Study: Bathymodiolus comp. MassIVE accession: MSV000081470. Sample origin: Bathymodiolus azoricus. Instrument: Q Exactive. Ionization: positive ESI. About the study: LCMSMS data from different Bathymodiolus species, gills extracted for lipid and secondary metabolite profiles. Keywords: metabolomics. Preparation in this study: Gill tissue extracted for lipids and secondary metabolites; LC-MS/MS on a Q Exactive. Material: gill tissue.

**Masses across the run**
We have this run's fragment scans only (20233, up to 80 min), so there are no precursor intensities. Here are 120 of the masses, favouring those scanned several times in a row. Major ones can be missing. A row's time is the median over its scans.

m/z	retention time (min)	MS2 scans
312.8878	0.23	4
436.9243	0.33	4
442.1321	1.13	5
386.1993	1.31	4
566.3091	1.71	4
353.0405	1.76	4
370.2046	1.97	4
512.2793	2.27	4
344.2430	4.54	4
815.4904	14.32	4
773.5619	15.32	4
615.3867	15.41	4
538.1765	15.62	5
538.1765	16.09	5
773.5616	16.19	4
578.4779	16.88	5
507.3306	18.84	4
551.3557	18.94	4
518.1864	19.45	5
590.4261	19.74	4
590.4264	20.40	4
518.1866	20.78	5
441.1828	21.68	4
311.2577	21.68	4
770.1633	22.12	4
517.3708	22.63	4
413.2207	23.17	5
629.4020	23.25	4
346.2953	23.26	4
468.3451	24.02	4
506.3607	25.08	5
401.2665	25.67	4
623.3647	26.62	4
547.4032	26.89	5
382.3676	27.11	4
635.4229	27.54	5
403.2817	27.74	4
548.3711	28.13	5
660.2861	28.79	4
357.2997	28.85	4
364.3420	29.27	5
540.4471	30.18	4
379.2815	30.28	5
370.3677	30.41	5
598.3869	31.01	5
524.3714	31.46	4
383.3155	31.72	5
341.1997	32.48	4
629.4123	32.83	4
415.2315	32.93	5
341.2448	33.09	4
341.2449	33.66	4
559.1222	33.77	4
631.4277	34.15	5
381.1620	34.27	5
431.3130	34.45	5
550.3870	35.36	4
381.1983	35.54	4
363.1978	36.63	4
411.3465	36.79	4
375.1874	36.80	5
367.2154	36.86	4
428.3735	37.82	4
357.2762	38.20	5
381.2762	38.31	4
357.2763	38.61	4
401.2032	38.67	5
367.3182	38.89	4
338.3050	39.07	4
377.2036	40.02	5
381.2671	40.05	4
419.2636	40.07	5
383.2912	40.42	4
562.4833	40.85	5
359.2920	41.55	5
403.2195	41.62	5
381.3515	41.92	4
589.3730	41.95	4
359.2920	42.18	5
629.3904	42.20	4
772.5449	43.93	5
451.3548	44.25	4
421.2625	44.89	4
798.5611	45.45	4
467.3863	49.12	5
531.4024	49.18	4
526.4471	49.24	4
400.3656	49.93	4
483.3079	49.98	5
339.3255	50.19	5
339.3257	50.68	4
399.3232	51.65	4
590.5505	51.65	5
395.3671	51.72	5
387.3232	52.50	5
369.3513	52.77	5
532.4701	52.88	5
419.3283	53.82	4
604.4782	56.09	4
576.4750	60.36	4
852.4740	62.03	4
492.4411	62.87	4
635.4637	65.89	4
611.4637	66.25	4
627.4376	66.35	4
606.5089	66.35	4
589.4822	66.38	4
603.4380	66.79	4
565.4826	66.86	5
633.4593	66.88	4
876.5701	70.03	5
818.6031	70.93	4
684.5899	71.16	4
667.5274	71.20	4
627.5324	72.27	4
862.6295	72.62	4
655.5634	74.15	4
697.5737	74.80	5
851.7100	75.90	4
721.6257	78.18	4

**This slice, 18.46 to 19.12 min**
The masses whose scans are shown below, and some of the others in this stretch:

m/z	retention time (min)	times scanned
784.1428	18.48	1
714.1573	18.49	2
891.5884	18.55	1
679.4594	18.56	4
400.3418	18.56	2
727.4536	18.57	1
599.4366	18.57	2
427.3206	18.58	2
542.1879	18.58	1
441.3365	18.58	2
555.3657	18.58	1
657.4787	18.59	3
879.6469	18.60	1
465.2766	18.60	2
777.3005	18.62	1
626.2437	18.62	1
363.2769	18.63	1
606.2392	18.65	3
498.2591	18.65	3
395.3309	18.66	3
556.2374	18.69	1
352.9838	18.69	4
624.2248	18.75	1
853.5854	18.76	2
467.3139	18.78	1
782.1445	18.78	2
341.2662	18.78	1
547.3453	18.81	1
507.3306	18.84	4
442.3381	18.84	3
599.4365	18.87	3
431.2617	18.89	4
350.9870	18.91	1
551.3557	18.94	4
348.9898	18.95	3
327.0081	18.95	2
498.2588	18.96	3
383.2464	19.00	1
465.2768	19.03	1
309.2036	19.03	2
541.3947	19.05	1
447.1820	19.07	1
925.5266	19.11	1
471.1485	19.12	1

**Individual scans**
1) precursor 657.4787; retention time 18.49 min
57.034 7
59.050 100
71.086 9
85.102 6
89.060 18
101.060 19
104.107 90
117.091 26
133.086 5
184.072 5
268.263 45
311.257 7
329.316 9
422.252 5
[M+H]+ of C33H68O12; probably PPG (11), CC(O)COC(C)COC(C)COC(C)COC(C)COC(C)COC(C)COC(C)COC(C)COC(C)COC(C)CO or a near isomer. (p = 0.87).
Peaks: m/z 57.034 C3H5O+; m/z 59.050 C3H7O+; m/z 71.086 C5H11+; m/z 85.102 C6H13+; m/z 89.060 C4H9O2+; m/z 101.060 C5H9O2+; m/z 117.091 C6H13O2+; m/z 133.086 C6H13O3+
Candidates for C33H68O12 [M+H]+, with the chance of each: PPG (11), CC(O)COC(C)COC(C)COC(C)COC(C)COC(C)COC(C)COC(C)COC(C)COC(C)COC(C)CO: 0.45; something else: 0.55

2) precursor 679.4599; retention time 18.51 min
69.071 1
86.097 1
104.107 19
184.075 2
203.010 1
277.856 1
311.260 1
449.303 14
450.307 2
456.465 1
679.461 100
Best ion formula, uncertain: C33H68NaO12+. This ion alone may not settle the call.

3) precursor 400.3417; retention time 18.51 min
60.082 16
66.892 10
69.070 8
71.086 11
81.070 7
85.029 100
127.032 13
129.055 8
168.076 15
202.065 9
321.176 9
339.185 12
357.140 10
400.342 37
Fragments are those of a acylcarnitine. Mass fits CAR 16:0, C23H45NO4, as [M+H]+.
Peaks: m/z 60.082 C3H10N+; m/z 69.070 C5H9+; m/z 71.086 C5H11+; m/z 81.070 C6H9+; m/z 85.029 C4H5O2+; m/z 129.055 C6H9O3+; m/z 400.342 precursor

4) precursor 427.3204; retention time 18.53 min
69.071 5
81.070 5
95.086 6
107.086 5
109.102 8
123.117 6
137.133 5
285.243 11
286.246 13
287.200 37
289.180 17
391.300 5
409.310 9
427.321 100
Ion C28H43O3+, likely [M+H]+ of C28H42O3; structure open. (p = 0.89).
Peaks: m/z 69.071 C5H9+; m/z 81.070 C6H9+; m/z 95.086 C7H11+; m/z 107.086 C8H11+; m/z 109.102 C8H13+; m/z 123.117 C9H15+; m/z 137.133 C10H17+; m/z 285.243 C17H33O3+ (C11H10 lost); m/z 287.200 C19H27O2+ (C9H16O lost); m/z 289.180 C18H25O3+ (C10H18 lost); m/z 391.300 C28H39O+ (2 H2O lost); m/z 409.310 C28H41O2+ (H2O lost); m/z 427.321 precursor
Candidates for C28H42O3 [M+H]+, with the chance of each: CC1(C)CCCC2(C)C1CCC1(C)C3CCC4(C)CCC(C(=O)O)CC4C3=CC(=O)C12: 0.12; CC12CCC(C=O)CC1C1=CC(=O)C3C(C)(CCC4C(C)(C)C(O)CCC43C)C1CC2: 0.08; something else: 0.80

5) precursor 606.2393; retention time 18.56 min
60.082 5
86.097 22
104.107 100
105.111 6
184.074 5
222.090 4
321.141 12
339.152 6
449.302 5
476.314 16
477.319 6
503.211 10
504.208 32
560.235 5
Small ions: 104.107 C5H14NO+, 86.097 C5H12N+.

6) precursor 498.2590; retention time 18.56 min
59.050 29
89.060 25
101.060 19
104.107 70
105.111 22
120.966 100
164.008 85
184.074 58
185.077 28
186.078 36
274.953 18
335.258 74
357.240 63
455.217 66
Composition C23H42NNaO7P+; not identified further. (p = 0.97). Class: Glycerophospholipids.
Peaks: m/z 59.050 C3H7O+; m/z 89.060 C4H9O2+; m/z 101.060 C5H9O2+; m/z 104.107 C5H14NO+; m/z 164.008 C2H8NNaO4P+; m/z 335.258 C19H36NaO3+ (C4H6NO4P lost); m/z 357.240 C21H34NaO3+ (C2H8NO4P lost); m/z 455.217 C21H37NaO7P+ (C2H5N lost)

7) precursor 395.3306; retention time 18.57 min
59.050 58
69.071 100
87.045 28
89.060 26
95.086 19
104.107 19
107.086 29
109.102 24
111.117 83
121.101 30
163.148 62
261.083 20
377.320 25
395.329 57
Small ions: 163.148 C12H19+, 121.101 C9H13+, 111.117 C8H15+, 109.102 C8H13+, 107.086 C8H11+, 104.107 C5H14NO+, 95.086 C7H11+, 89.060 C4H9O2+, 87.045 C4H7O2+, 69.071 C5H9+.

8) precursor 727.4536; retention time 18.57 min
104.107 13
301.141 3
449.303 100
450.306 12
Small ions: 104.107 C5H14NO+. Formula candidates: C41H63N2O9+, score 0.09.

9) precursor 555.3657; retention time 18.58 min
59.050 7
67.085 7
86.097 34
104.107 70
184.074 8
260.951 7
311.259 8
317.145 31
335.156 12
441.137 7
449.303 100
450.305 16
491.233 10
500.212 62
Small ions: 104.107 C5H14NO+, 86.097 C5H12N+, 59.050 C3H7O+.

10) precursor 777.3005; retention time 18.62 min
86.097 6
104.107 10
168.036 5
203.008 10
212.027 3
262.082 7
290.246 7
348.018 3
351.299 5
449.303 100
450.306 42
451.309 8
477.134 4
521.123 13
Small ions: 104.107 C5H14NO+, 86.097 C5H12N+.

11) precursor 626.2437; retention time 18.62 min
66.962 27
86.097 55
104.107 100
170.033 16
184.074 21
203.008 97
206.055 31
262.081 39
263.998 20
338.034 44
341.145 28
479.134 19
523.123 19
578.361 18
Small ions: 104.107 C5H14NO+, 86.097 C5H12N+.

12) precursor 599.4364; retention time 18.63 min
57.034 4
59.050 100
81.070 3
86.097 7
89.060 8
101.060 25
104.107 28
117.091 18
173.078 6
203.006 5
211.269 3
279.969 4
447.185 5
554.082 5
[M+H]+ of C30H62O11; a weak lead is CC(O)COC(C)COC(C)COC(C)COC(C)COCC(C)OCC(C)OCC(C)OCC(C)OCC(C)O or something close to it. (p = 0.51). Class: Organooxygen compounds.
Peaks: m/z 57.034 C3H5O+; m/z 59.050 C3H7O+; m/z 89.060 C4H9O2+; m/z 101.060 C5H9O2+; m/z 117.091 C6H13O2+

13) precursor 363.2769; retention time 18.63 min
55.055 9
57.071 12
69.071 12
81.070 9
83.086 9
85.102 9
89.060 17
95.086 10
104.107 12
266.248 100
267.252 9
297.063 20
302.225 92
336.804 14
Small ions: 104.107 C5H14NO+, 95.086 C7H11+, 89.060 C4H9O2+, 85.102 C6H13+, 83.086 C6H11+, 81.070 C6H9+, 69.071 C5H9+, 57.071 C4H9+.

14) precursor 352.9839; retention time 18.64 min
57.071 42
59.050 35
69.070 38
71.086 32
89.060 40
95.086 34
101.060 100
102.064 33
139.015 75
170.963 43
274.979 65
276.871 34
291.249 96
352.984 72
Small ions: 101.060 C5H9O2+, 95.086 C7H11+, 89.060 C4H9O2+, 71.086 C5H11+, 69.070 C5H9+, 59.050 C3H7O+, 57.071 C4H9+.

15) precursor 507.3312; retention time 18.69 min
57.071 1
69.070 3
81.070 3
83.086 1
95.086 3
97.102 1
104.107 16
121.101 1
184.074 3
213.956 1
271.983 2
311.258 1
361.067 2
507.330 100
Small ions: 121.101 C9H13+, 104.107 C5H14NO+, 97.102 C7H13+, 95.086 C7H11+, 83.086 C6H11+, 81.070 C6H9+, 69.070 C5H9+, 57.071 C4H9+.

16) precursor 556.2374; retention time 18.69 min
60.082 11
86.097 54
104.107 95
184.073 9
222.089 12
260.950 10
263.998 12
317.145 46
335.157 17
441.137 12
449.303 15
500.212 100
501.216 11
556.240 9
Small ions: 104.107 C5H14NO+, 86.097 C5H12N+.

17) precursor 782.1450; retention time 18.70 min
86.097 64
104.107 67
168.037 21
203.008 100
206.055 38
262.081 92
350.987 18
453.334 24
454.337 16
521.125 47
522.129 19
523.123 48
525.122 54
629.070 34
Small ions: 104.107 C5H14NO+, 86.097 C5H12N+.

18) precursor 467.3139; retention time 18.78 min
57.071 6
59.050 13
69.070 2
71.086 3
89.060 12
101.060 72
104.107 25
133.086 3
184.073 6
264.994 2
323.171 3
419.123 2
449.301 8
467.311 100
Small ions: 104.107 C5H14NO+, 101.060 C5H9O2+, 89.060 C4H9O2+, 59.050 C3H7O+, 57.071 C4H9+.

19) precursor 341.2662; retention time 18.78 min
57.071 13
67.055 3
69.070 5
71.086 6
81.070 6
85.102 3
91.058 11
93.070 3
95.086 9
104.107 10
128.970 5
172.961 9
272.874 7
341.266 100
Best ion formula, uncertain: C18H38NaO4+.

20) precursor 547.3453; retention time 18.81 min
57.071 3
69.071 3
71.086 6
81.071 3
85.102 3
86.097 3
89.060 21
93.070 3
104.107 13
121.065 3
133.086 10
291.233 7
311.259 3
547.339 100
Small ions: 133.086 C6H13O3+, 121.065 C8H9O+, 104.107 C5H14NO+, 93.070 C7H9+, 89.060 C4H9O2+, 86.097 C5H12N+, 85.102 C6H13+, 81.071 C6H9+, 71.086 C5H11+, 69.071 C5H9+.

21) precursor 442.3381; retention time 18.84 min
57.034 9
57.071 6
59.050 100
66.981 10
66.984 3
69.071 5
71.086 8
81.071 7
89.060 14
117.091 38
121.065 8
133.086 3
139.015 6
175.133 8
[M+NH4]+ of C21H44O8; probably PPG (7), CC(O)COC(C)COC(C)COC(C)COC(C)COC(C)COC(C)CO or a near isomer. (p = 0.89). Class: Organooxygen compounds.
Peaks: m/z 57.034 C3H5O+; m/z 57.071 C4H9+; m/z 59.050 C3H7O+; m/z 69.071 C5H9+; m/z 71.086 C5H11+; m/z 81.071 C6H9+; m/z 89.060 C4H9O2+; m/z 117.091 C6H13O2+; m/z 121.065 C8H9O+; m/z 175.133 C9H19O3+
Candidates for C21H44O8 [M+NH4]+, with the chance of each: PPG (7), CC(O)COC(C)COC(C)COC(C)COC(C)COC(C)COC(C)CO: 0.33; CC(O)COCC(C)OCC(C)OCC(C)OCC(C)OCC(C)OCC(C)O: 0.06; something else: 0.61

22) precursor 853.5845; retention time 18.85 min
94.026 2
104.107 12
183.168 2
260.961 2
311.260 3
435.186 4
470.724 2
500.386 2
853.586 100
Best ion formula, uncertain: C42H86NaO15+. This ion alone may not settle the call.

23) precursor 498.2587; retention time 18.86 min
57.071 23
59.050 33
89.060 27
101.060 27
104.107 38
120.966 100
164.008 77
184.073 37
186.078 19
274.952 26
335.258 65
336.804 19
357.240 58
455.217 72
Composition C23H42NNaO7P+; not identified further. (p = 0.97). Class: Glycerophospholipids.
Peaks: m/z 57.071 C4H9+; m/z 59.050 C3H7O+; m/z 89.060 C4H9O2+; m/z 101.060 C5H9O2+; m/z 104.107 C5H14NO+; m/z 164.008 C2H8NNaO4P+; m/z 335.258 C21H35O3+ (C2H7NNaO4P lost); m/z 357.240 C21H34NaO3+ (C2H8NO4P lost); m/z 455.217 C21H37NaO7P+ (C2H5N lost)

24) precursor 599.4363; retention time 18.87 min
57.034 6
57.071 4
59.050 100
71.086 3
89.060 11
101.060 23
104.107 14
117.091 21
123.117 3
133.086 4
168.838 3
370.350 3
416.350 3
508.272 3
[M+H]+ of C30H62O11; a weak lead is CC(O)COC(C)COC(C)COC(C)COC(C)COCC(C)OCC(C)OCC(C)OCC(C)OCC(C)O or something close to it. (p = 0.52). Class: Organooxygen compounds.
Peaks: m/z 57.034 C3H5O+; m/z 59.050 C3H7O+; m/z 89.060 C4H9O2+; m/z 101.060 C5H9O2+; m/z 117.091 C6H13O2+; m/z 133.086 C6H13O3+

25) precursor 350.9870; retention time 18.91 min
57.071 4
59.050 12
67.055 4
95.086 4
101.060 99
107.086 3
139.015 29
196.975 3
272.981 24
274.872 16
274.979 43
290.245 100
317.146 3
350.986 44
Best ion formula, uncertain: C9H18Cl3NaO4P+. The selected precursor is its M+2 isotope peak.

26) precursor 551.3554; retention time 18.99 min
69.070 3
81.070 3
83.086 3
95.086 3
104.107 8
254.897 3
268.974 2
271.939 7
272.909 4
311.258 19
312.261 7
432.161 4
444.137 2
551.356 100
Composition C29H52NaO8+; not identified further. This ion alone may not settle the call.

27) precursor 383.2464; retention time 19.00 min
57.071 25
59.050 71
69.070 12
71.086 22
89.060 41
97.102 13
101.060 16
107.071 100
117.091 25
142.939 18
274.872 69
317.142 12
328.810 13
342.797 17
Best ion formula, uncertain: C18H39O6S+. This ion alone may not settle the call. (p = 0.73).
Peaks: m/z 57.071 C4H9+; m/z 59.050 C3H7O+; m/z 69.070 C5H9+; m/z 71.086 C5H11+; m/z 89.060 C4H9O2+; m/z 97.102 C7H13+; m/z 101.060 C5H9O2+; m/z 107.071 C4H11O3+; m/z 117.091 C6H13O2+

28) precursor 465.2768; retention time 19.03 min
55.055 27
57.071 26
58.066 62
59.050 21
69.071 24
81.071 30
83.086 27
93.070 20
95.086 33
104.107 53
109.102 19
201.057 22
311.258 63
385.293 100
Small ions: 109.102 C8H13+, 104.107 C5H14NO+, 95.086 C7H11+, 93.070 C7H9+, 83.086 C6H11+, 81.071 C6H9+, 69.071 C5H9+, 59.050 C3H7O+, 58.066 C3H8N+, 55.055 C4H7+.

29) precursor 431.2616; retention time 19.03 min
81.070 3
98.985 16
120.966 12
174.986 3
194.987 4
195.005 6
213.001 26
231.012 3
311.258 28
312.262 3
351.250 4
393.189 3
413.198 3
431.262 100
Best ion formula, uncertain: C20H40NaO8+. This ion alone may not settle the call.

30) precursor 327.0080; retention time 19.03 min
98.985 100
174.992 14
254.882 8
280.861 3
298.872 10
Best ion formula, uncertain: C9H19Cl3O4P+.

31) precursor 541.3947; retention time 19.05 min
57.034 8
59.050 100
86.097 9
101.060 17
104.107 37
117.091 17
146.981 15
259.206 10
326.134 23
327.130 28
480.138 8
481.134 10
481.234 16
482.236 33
[M+H]+ of C27H56O10; best candidate, uncertain: PPG (9), CC(O)COC(C)COC(C)COC(C)COC(C)COC(C)COC(C)COC(C)COC(C)CO. Much of the strong signal is not assigned to this ion.

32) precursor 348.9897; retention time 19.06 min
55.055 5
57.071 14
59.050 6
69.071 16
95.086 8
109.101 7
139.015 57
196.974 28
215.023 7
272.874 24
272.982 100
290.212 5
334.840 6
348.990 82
[M+Na]+ of C9H18Cl3O4P; probably Tris(1-chloro-2-propyl)phosphate, CC(CCl)OP(=O)(OC(C)CCl)OC(C)CCl or a near isomer. (p = 0.80). Class: Organic phosphoric acids and derivatives.
Peaks: m/z 55.055 C4H7+; m/z 57.071 C4H9+; m/z 59.050 C3H7O+; m/z 69.071 C5H9+; m/z 95.086 C7H11+; m/z 109.101 C8H13+; m/z 196.974 C3H8ClNaO4P+ (C6H10Cl2 lost); m/z 348.990 precursor
Candidates for C9H18Cl3O4P [M+Na]+, with the chance of each: Tris(1-chloro-2-propyl)phosphate, CC(CCl)OP(=O)(OC(C)CCl)OC(C)CCl: 0.47; Tris(3-chloropropyl) phosphate, O=P(OCCCCl)(OCCCCl)OCCCCl: 0.09; Tris(2-chloropropyl) phosphate, CC(Cl)COP(=O)(OCC(C)Cl)OCC(C)Cl: 0.06; bis(1-chloropropan-2-yl) 2-chloropropyl phosphate, CC(Cl)COP(=O)(OC(C)CCl)OC(C)CCl: 0.05; something else: 0.33

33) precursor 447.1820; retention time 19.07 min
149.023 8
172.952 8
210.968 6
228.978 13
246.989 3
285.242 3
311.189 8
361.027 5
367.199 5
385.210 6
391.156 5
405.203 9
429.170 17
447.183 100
No confident match or formula.

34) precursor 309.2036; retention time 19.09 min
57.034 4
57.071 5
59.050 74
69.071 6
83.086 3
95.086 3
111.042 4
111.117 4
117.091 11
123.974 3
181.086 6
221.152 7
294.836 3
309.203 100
[M+Na]+ of C16H30O4; best candidate, uncertain: 2,2,4-Trimethyl-1,3-pentadienol diisobutyrate, CC(C)C(=O)OCC(C)(C)C(OC(=O)C(C)C)C(C)C. (p = 0.51).
Peaks: m/z 57.034 C3H5O+; m/z 57.071 C4H9+; m/z 59.050 C3H7O+; m/z 69.071 C5H9+; m/z 83.086 C6H11+; m/z 95.086 C7H11+; m/z 111.042 C4H8NaO2+ (C12H22O2 lost); m/z 111.117 C8H15+ (C8H15NaO4 lost); m/z 117.091 C6H13O2+ (C10H17NaO2 lost); m/z 221.152 C12H22NaO2+ (C4H8O2 lost); m/z 309.203 precursor
Candidates for C16H30O4 [M+Na]+, with the chance of each: 2,2,4-Trimethyl-1,3-pentadienol diisobutyrate, CC(C)C(=O)OCC(C)(C)C(OC(=O)C(C)C)C(C)C: 0.51; something else: 0.49

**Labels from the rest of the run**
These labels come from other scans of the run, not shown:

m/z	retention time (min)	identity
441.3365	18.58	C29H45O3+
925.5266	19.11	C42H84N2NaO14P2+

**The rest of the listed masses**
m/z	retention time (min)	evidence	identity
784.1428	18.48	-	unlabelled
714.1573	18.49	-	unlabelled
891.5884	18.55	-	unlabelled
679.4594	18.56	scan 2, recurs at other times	tentatively C33H68NaO12+ (perhaps background, or a peak's tail)
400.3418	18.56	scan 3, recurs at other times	CAR 16:0, C23H45NO4 [M+H]+ (perhaps background, or a peak's tail)
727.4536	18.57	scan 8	unlabelled
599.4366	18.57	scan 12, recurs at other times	tentatively CC(O)COC(C)COC(C)COC(C)COC(C)COCC(C)OCC(C)OCC(C)OCC(C)OCC(C)O or an isomer, C30H62O11 [M+H]+, usually a lab contaminant (perhaps background, or a peak's tail)
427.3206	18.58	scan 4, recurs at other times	probably C28H42O3 [M+H]+ (perhaps background, or a peak's tail)
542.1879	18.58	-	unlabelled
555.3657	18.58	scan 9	unlabelled
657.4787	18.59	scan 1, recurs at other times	likely PPG (11) or an isomer, C33H68O12 [M+H]+, usually a lab contaminant (perhaps background, or a peak's tail)
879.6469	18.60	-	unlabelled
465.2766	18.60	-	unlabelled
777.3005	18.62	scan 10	unlabelled
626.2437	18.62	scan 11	unlabelled
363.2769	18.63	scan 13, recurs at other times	unlabelled (perhaps background, or a peak's tail)
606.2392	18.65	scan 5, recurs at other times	unlabelled (perhaps background, or a peak's tail)
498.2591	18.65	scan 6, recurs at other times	C23H42NNaO7P+ (perhaps background, or a peak's tail)
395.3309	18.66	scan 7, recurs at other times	unlabelled (perhaps background, or a peak's tail)
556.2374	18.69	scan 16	unlabelled
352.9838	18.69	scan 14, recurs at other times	unlabelled (perhaps background, or a peak's tail)
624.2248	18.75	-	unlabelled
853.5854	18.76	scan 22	tentatively C42H86NaO15+
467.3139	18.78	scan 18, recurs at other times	unlabelled (perhaps background, or a peak's tail)
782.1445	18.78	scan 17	unlabelled
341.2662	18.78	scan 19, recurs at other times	tentatively C18H38NaO4+ (perhaps background, or a peak's tail)
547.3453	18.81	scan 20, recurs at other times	unlabelled (perhaps background, or a peak's tail)
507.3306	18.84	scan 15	unlabelled
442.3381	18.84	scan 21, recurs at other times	likely PPG (7) or an isomer, C21H44O8 [M+NH4]+, usually a lab contaminant (perhaps background, or a peak's tail)
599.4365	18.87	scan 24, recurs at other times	tentatively CC(O)COC(C)COC(C)COC(C)COC(C)COCC(C)OCC(C)OCC(C)OCC(C)OCC(C)O or an isomer, C30H62O11 [M+H]+, usually a lab contaminant (perhaps background, or a peak's tail)
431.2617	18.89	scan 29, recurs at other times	tentatively C20H40NaO8+ (perhaps background, or a peak's tail)
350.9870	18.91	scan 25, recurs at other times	perhaps an isotope peak of C9H18Cl3NaO4P+ (perhaps background, or a peak's tail)
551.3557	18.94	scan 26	probably C29H52NaO8+
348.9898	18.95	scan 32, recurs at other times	likely Tris(1-chloro-2-propyl)phosphate or an isomer, C9H18Cl3O4P [M+Na]+, usually a lab contaminant (perhaps background, or a peak's tail)
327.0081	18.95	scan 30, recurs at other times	tentatively C9H19Cl3O4P+ (perhaps background, or a peak's tail)
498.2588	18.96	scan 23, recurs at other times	C23H42NNaO7P+ (perhaps background, or a peak's tail)
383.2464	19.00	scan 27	tentatively C18H39O6S+
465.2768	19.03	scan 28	unlabelled
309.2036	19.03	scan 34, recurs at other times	tentatively 2,2,4-Trimethyl-1,3-pentadienol diisobutyrate, C16H30O4 [M+Na]+, usually a lab contaminant (perhaps background, or a peak's tail)
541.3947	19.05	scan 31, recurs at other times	tentatively PPG (9), C27H56O10 [M+H]+ (the spectrum may be mixed), usually a lab contaminant (perhaps background, or a peak's tail)
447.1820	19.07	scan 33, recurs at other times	unlabelled (perhaps background, or a peak's tail)
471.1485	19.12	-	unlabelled